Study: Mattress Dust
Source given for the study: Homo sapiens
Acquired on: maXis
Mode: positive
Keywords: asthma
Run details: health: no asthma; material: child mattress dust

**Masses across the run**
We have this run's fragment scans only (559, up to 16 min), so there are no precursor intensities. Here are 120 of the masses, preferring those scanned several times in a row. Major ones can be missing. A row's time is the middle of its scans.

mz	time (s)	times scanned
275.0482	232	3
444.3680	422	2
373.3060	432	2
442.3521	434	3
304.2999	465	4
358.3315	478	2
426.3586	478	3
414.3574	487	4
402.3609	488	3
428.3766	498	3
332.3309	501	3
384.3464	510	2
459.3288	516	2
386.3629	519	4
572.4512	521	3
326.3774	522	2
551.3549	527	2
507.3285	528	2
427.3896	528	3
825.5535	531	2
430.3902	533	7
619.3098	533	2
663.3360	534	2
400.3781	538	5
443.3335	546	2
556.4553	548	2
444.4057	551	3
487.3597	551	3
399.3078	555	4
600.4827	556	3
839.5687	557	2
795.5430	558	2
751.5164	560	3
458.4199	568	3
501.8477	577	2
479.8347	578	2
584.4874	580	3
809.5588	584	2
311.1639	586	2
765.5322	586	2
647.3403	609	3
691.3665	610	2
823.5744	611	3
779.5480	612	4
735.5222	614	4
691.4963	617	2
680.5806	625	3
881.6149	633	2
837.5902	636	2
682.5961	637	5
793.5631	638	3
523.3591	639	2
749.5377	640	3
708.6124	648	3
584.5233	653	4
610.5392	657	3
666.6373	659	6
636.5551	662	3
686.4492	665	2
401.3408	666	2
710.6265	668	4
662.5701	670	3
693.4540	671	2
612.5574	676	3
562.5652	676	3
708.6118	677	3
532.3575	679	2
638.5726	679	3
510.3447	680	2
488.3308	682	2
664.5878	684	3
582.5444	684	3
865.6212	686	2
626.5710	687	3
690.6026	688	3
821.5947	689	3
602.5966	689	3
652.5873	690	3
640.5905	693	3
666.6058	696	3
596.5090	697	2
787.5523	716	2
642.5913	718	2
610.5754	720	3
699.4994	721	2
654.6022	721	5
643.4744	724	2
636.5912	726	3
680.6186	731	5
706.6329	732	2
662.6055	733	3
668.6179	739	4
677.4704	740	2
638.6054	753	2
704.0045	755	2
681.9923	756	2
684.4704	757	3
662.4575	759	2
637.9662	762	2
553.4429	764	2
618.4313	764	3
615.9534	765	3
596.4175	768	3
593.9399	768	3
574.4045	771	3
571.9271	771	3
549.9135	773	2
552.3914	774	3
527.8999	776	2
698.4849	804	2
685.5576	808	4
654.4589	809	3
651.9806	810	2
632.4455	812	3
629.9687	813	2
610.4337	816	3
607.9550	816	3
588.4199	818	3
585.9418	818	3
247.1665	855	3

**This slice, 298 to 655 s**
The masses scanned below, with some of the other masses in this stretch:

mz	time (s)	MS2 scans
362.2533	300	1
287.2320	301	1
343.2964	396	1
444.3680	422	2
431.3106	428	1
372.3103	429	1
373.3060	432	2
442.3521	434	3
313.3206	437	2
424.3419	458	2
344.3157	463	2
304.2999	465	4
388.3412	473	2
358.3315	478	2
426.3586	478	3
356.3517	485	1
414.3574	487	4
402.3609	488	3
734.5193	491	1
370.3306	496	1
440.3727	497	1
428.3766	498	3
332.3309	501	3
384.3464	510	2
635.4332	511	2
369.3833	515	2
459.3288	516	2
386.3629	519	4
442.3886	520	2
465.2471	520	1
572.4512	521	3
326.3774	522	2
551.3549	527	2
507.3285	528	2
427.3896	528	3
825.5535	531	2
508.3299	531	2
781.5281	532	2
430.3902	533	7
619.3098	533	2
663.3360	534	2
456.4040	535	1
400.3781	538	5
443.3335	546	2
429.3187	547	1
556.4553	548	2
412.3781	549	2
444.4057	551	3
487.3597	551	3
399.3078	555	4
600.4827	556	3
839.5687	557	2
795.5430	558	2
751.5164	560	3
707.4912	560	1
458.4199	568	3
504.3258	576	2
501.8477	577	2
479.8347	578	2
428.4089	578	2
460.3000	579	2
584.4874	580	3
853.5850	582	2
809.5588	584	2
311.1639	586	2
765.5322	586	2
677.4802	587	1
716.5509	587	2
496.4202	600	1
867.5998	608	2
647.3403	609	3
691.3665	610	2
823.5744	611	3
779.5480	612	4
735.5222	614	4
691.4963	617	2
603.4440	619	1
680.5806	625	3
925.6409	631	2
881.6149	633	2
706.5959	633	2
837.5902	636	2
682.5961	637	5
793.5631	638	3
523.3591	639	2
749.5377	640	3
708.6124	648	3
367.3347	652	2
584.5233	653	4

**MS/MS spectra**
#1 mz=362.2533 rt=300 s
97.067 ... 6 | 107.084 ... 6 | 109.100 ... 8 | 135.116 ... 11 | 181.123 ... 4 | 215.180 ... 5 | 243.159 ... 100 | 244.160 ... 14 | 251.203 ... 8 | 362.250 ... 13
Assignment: Tentative formulas, best first: C18H36NO6+, score 0.60. Assuming C18H36NO6+: fragment formulas: 251.203 C16H27O2+, 243.159 C13H23O4+, 135.116 C10H15+.

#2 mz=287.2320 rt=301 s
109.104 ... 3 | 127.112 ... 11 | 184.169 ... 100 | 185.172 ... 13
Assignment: Assigned ions: 184.169 C11H22NO+, 127.112 C8H15O+. Likely carboxymethyl-dimethyl-[3-(octanoylamino)propyl]azanium, CCCCCCCC(=O)NCCC[N+](C)(C)CC(=O)[O-] (C15H30N2O3, [M+H]+).
Possible structures for C15H30N2O3 [M+H]+ (probability): carboxymethyl-dimethyl-[3-(octanoylamino)propyl]azanium, CCCCCCCC(=O)NCCC[N+](C)(C)CC(=O)[O-] (82%); something else (18%)

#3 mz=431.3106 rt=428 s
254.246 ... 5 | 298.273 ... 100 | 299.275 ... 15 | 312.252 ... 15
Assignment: Fragments: 312.252 C18H34NO3+, 298.273 C18H36NO2+, 254.246 C16H32NO+. Tentatively CCCCCCCCCCCCCC(=O)N(CCO)CCN(CC(=O)O)CC(=O)O or a related isomer (C22H42N2O6, [M+H]+). Class: Carboxylic acids and derivatives.

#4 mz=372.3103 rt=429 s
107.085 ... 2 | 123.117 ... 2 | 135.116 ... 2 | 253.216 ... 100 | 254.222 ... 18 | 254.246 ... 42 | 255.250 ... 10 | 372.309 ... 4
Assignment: Peaks explained: 254.246 C16H32NO+, 253.216 C16H29O2+. Tentative composition C21H42NO4+.
Possible structures for C21H42NO4 [M]+ (probability): CCCCCCCCCCCC(CC(=O)OCC[N+](C)(C)C)OC(C)=O (in silico) (11%); something else (89%)

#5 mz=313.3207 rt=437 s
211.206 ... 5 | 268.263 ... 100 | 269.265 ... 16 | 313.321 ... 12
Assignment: Losses from the precursor: C2H7N to 268.263. Fragment formulas: 268.263 C17H34NO+, 211.206 C14H27O+. Likely N-[3-(dimethylamino)propyl]tetradecanamide, CCCCCCCCCCCCCC(=O)NCCCN(C)C or a close isomer (C19H40N2O, [M+H]+). Class: Fatty Acyls.

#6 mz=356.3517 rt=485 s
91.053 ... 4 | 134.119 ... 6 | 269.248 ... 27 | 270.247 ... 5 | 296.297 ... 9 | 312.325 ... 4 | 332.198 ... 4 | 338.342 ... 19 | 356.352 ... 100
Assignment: Losses from the precursor: H2O to 338.342. Tentative composition C22H46NO2+. This scan alone may not settle the call.
Possible structures for C22H45NO2 [M+H]+ (probability): 6-(hexadecylamino)hexanoic acid, CCCCCCCCCCCCCCCCNCCCCCC(=O)O (14%); N-(4-hydroxybutyl)octadecanamide, CCCCCCCCCCCCCCCCCC(=O)NCCCCO (5%); something else (81%)

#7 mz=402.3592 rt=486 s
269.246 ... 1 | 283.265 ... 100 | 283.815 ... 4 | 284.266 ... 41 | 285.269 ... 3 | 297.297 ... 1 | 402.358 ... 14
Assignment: Likely 2-hexadecanoyloxyethyl-bis(2-hydroxyethyl)-methylazanium, CCCCCCCCCCCCCCCC(=O)OCC[N+](C)(CCO)CCO or a close isomer (C23H48NO4, [M]+).

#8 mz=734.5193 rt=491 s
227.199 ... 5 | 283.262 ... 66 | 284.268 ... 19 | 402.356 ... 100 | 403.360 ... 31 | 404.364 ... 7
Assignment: Tentative formulas, best first: C42H72NO9+, score 0.20.

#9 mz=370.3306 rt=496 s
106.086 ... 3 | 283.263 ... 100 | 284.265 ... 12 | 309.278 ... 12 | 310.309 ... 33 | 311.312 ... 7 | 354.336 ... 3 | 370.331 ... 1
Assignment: Losses from the precursor: C2H4O2 to 310.309. Assigned product ions: 310.309 C20H40NO+, 283.263 C18H35O2+. Likely formula C22H43NO3 ([M+H]+, ion C22H44NO3+).
Possible structures for C22H43NO3 [M+H]+ (probability): 2-(octadecanoylamino)ethyl acetate, CCCCCCCCCCCCCCCCCC(=O)NCCOC(C)=O (7%); something else (93%)

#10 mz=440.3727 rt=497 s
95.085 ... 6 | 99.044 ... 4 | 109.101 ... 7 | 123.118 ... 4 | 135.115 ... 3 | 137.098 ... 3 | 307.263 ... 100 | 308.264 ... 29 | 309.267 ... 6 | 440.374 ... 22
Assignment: Assigned ions: 307.263 C20H35O2+, 109.101 C8H13+, 99.044 C5H7O2+, 95.085 C7H11+. Tentative composition C26H50NO4+.
Possible structures for C26H50NO4 [M]+ (probability): CCCCCC=CCC=CCCCCCCCC(=O)OCC[N+](C)(C)CCOCCO (in silico) (17%); something else (83%)

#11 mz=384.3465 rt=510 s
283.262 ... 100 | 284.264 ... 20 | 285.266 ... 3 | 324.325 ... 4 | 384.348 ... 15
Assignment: Peaks explained: 324.325 C21H42NO+, 283.262 C18H35O2+. Tentative composition C23H46NO3+.

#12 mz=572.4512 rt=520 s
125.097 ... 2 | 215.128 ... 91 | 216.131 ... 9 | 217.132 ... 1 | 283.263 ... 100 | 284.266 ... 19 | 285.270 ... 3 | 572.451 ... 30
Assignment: Assigned product ions: 283.263 C18H35O2+, 215.128 C11H19O4+. Tentative composition C32H62NO7+.
Possible structures for C32H62NO7 [M]+ (probability): CCCCCCCCCCCCCCCC(=O)OCC[N+](C)(CCO)CCOC(=O)CCCCCCCC(=O)O (in silico) (14%); something else (86%)

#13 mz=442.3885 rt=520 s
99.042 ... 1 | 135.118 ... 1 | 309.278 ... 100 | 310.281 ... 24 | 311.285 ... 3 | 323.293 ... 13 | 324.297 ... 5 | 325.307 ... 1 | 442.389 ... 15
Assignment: Tentative formulas, best first: C26H52NO4+, score 0.52.

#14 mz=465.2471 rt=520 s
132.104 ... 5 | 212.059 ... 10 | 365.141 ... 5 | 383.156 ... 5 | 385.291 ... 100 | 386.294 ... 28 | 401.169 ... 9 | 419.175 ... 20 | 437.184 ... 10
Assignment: Losses from the precursor: SO3 to 385.291. Tentatively CCCCCCCCCCCCOCCOCCOCCOCCOS(=O)(=O)O or a related isomer (C20H42O8S, [M+Na]+).

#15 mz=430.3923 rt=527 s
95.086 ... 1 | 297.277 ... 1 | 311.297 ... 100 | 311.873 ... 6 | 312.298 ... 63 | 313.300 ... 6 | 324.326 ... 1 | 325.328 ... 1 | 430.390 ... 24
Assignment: Tentatively bis(2-hydroxyethyl)-methyl-(2-octadecanoyloxyethyl)azanium, CCCCCCCCCCCCCCCCCC(=O)OCC[N+](C)(CCO)CCO or a related isomer (C25H52NO4, [M]+).

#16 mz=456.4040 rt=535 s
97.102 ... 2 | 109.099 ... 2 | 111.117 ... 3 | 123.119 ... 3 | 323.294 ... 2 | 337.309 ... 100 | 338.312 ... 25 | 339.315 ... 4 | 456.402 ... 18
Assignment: Tentative formulas, best first: C27H54NO4+, score 0.58.

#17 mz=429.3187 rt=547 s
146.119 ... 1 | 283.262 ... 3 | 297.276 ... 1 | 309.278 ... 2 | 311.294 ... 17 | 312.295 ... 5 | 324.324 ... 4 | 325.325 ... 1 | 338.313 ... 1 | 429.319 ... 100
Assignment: Losses from the precursor: C6H10O4 to 283.262. Low-mass fragments fit 146.119 C7H16NO2+.

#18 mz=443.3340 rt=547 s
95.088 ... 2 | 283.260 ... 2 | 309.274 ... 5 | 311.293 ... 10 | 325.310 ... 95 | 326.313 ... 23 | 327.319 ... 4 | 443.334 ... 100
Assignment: Losses from the precursor: C5H8O4 to 311.293. Likely formula C23H48O6 ([M+Na]+, ion C23H48NaO6+). This ion alone may not settle the call.

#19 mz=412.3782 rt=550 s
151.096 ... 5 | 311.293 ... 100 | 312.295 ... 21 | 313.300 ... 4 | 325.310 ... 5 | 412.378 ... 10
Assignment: Assigned product ions: 325.310 C21H41O2+, 311.293 C20H39O2+. Tentative composition C25H50NO3+.
Possible structures for C25H50NO3 [M]+ (probability): 2-(4-methylmorpholin-4-ium-4-yl)ethyl octadecanoate, CCCCCCCCCCCCCCCCCC(=O)OCC[N+]1(C)CCOCC1 (24%); something else (76%)

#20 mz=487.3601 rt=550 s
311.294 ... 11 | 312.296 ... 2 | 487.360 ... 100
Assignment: Likely formula C25H52O7 ([M+Na]+, ion C25H52NaO7+). This ion alone may not settle the call.

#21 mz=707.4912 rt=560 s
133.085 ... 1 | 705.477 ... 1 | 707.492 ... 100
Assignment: Likely formula C35H72O12 ([M+Na]+, ion C35H72NaO12+). This ion alone may not settle the call.

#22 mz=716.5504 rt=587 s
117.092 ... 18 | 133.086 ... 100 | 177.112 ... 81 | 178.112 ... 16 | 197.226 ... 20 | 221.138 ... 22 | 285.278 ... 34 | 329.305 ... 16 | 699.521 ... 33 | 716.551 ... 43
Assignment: Losses from the precursor: NH3 to 699.521. Likely formula C36H74O12 ([M+NH4]+, ion C36H78NO12+). Class: Organooxygen compounds.
Possible structures for C36H74O12 [M+NH4]+ (probability): CCCCCCCCCCCCCCOCCOCCOCCOCCOCCOCCOCCOCCOCCOCCOCCO (43%); something else (57%)

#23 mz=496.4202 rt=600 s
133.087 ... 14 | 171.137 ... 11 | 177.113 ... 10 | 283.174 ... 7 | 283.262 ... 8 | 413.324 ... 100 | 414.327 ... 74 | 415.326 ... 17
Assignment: Assigned ions: 283.174 C12H27O7+, 171.137 C10H19O2+. Composition C26H58NO7+; not identified further. Much of the strong signal is not assigned to this ion.

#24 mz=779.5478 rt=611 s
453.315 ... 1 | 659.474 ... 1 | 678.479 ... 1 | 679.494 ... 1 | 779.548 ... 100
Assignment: Likely formula C39H80O13 ([M+Na]+, ion C39H80NaO13+). Class: Organooxygen compounds. This ion alone may not settle the call.

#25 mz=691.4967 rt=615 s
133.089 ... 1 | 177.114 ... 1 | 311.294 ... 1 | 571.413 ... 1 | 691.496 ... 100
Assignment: Tentative composition C43H68N2O3P+.

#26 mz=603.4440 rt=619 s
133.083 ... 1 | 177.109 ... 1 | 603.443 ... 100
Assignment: Tentative composition C31H64NaO9+. This scan alone may not settle the call.

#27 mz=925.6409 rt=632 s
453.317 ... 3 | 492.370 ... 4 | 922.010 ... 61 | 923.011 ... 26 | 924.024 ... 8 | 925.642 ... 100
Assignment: Composition C46H94NaO16+; not identified further. This ion alone may not settle the call.

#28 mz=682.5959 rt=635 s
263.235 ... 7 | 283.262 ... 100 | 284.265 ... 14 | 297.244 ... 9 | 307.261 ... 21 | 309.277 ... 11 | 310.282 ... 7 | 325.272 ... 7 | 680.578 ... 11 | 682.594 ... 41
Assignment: Assigned product ions: 325.272 C20H37O3+, 309.277 C20H37O2+, 307.261 C20H35O2+, 297.244 C18H33O3+, 283.262 C18H35O2+, 263.235 C18H31O+. Tentative composition C41H80NO6+.

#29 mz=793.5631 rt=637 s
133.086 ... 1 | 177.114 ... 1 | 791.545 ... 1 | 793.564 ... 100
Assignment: Assigned product ions: 177.114 C8H17O4+, 133.086 C6H13O3+. Tentative composition C40H82NaO13+.
Possible structures for C40H82O13 [M+Na]+ (probability): CCCCCCCCCCCCCCCCOCCOCCOCCOCCOCCOCCOCCOCCOCCOCCOCCOCCO (24%); something else (76%)

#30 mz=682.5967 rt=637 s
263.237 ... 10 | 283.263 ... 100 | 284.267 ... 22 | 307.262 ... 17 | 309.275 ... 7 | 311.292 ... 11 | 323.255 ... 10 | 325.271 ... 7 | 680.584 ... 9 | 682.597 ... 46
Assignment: Assigned product ions: 325.271 C20H37O3+, 323.255 C20H35O3+, 311.292 C20H39O2+, 307.262 C20H35O2+, 283.263 C18H35O2+, 263.237 C18H31O+. Tentative composition C41H80NO6+.

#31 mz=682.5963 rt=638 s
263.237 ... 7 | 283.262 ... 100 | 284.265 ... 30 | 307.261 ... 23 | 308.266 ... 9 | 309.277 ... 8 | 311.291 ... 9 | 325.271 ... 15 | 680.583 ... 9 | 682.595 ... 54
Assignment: Peaks explained: 325.271 C20H37O3+, 311.291 C20H39O2+, 307.261 C20H35O2+, 283.262 C18H35O2+. Tentative composition C41H80NO6+.

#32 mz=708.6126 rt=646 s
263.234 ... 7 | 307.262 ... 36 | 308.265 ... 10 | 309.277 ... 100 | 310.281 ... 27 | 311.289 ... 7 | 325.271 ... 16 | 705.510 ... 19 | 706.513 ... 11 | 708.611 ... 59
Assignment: Assigned product ions: 325.271 C20H37O3+, 309.277 C20H37O2+, 307.262 C20H35O2+. Tentative composition C43H82NO6+.

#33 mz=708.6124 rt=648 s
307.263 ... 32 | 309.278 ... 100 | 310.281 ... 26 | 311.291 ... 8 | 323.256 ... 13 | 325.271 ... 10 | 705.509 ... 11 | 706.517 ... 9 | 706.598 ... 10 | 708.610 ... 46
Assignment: Fragments: 325.271 C20H37O3+, 323.256 C20H35O3+, 309.278 C20H37O2+, 307.263 C20H35O2+. Tentative composition C43H82NO6+.

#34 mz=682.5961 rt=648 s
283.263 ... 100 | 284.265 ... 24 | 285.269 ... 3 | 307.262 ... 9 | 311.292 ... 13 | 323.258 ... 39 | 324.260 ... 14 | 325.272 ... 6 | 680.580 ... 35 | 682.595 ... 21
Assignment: Peaks explained: 325.272 C20H37O3+, 323.258 C20H35O3+, 311.292 C20H39O2+, 307.262 C20H35O2+, 283.263 C18H35O2+. Tentative composition C41H80NO6+.

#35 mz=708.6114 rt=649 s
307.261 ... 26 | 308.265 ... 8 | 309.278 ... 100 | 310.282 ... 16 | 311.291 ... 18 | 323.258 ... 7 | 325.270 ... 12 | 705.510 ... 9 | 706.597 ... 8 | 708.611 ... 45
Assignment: Assigned product ions: 311.291 C20H39O2+, 309.278 C20H37O2+, 307.261 C20H35O2+. Tentative composition C43H82NO6+.

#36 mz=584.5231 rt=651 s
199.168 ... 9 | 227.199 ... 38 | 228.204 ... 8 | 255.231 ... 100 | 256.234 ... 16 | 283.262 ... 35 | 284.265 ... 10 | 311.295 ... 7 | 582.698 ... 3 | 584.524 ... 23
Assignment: Tentative formulas, best first: C35H70NO5+, score 0.82. Top candidate: [M+NH4]+ of C35H66O5. Assuming C35H70NO5+: assigned product ions: 283.262 C18H35O2+, 255.231 C16H31O2+, 227.199 C14H27O2+.

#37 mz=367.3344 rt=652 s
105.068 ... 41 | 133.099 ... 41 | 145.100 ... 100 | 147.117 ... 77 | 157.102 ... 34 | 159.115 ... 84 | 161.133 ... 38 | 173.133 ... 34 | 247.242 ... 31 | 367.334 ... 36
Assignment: Assigned product ions: 147.117 C11H15+, 145.100 C11H13+. Tentative composition C27H43+.

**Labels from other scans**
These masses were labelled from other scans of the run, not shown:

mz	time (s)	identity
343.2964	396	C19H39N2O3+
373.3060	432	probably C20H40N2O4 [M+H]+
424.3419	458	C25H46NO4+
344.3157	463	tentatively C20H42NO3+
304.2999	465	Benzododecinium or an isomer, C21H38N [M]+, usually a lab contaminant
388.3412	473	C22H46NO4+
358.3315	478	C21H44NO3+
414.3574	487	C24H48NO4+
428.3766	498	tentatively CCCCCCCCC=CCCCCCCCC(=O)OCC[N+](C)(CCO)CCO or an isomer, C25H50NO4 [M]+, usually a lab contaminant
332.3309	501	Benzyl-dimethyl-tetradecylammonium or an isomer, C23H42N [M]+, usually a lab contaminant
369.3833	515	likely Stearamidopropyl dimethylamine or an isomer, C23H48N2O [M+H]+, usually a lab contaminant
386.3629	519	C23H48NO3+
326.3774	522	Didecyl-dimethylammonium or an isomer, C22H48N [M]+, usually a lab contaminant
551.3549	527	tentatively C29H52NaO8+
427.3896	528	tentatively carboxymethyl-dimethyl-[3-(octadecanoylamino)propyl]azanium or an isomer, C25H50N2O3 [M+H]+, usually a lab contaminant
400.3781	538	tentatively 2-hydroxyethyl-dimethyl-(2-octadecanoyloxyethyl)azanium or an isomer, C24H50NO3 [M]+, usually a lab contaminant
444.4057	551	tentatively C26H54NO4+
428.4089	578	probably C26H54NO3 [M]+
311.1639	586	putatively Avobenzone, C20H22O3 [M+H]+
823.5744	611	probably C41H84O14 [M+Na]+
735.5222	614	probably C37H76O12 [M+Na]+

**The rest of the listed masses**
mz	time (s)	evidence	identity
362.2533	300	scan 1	unknown
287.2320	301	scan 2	likely carboxymethyl-dimethyl-[3-(octanoylamino)propyl]azanium, C15H30N2O3 [M+H]+, usually a lab contaminant
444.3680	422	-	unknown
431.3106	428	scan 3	tentatively CCCCCCCCCCCCCC(=O)N(CCO)CCN(CC(=O)O)CC(=O)O or an isomer, C22H42N2O6 [M+H]+, usually a lab contaminant
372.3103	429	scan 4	tentatively C21H42NO4+
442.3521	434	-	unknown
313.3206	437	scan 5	likely N-[3-(dimethylamino)propyl]tetradecanamide or an isomer, C19H40N2O [M+H]+, usually a lab contaminant
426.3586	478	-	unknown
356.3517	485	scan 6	tentatively C22H46NO2+
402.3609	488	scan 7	likely 2-hexadecanoyloxyethyl-bis(2-hydroxyethyl)-methylazanium or an isomer, C23H48NO4 [M]+, usually a lab contaminant
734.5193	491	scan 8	unknown
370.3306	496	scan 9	probably C22H43NO3 [M+H]+
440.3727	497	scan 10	tentatively C26H50NO4+
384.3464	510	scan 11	tentatively C23H46NO3+
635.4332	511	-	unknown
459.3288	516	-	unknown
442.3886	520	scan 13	unknown
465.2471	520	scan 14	tentatively CCCCCCCCCCCCOCCOCCOCCOCCOS(=O)(=O)O or an isomer, C20H42O8S [M+Na]+, usually a lab contaminant
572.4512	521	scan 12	tentatively C32H62NO7+
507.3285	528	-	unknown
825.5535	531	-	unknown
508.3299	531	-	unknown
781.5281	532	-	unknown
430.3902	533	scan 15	tentatively bis(2-hydroxyethyl)-methyl-(2-octadecanoyloxyethyl)azanium or an isomer, C25H52NO4 [M]+, usually a lab contaminant
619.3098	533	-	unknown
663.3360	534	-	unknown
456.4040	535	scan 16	unknown
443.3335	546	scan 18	probably C23H48O6 [M+Na]+
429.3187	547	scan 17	unknown
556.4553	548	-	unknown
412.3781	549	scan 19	tentatively C25H50NO3+
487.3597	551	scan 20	probably C25H52O7 [M+Na]+
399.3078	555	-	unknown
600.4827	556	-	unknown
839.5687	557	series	likely an ethoxylated polymer, in a series 44.026 Da apart in neutral mass
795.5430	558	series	likely an ethoxylated polymer, in a series 44.026 Da apart in neutral mass
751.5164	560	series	likely an ethoxylated polymer, in a series 44.026 Da apart in neutral mass
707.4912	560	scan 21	probably C35H72O12 [M+Na]+, in a PEG-type series, so probably a contaminant
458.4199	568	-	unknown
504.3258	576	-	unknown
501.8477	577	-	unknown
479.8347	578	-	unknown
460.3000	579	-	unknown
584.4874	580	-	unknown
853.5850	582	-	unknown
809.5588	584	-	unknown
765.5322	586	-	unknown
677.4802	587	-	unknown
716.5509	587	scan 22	probably C36H74O12 [M+NH4]+
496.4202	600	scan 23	probably C26H58NO7+ (the spectrum may be mixed)
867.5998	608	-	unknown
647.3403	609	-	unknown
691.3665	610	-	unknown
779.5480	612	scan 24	probably C39H80O13 [M+Na]+
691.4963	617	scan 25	tentatively C43H68N2O3P+
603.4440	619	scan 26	tentatively C31H64NaO9+
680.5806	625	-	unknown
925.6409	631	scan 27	probably C46H94NaO16+
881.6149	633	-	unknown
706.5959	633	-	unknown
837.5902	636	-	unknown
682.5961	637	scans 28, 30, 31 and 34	tentatively C41H80NO6+
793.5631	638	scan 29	tentatively C40H82NaO13+
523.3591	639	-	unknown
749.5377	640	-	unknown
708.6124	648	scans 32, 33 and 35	tentatively C43H82NO6+
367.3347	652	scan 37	tentatively C27H43+
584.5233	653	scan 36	unknown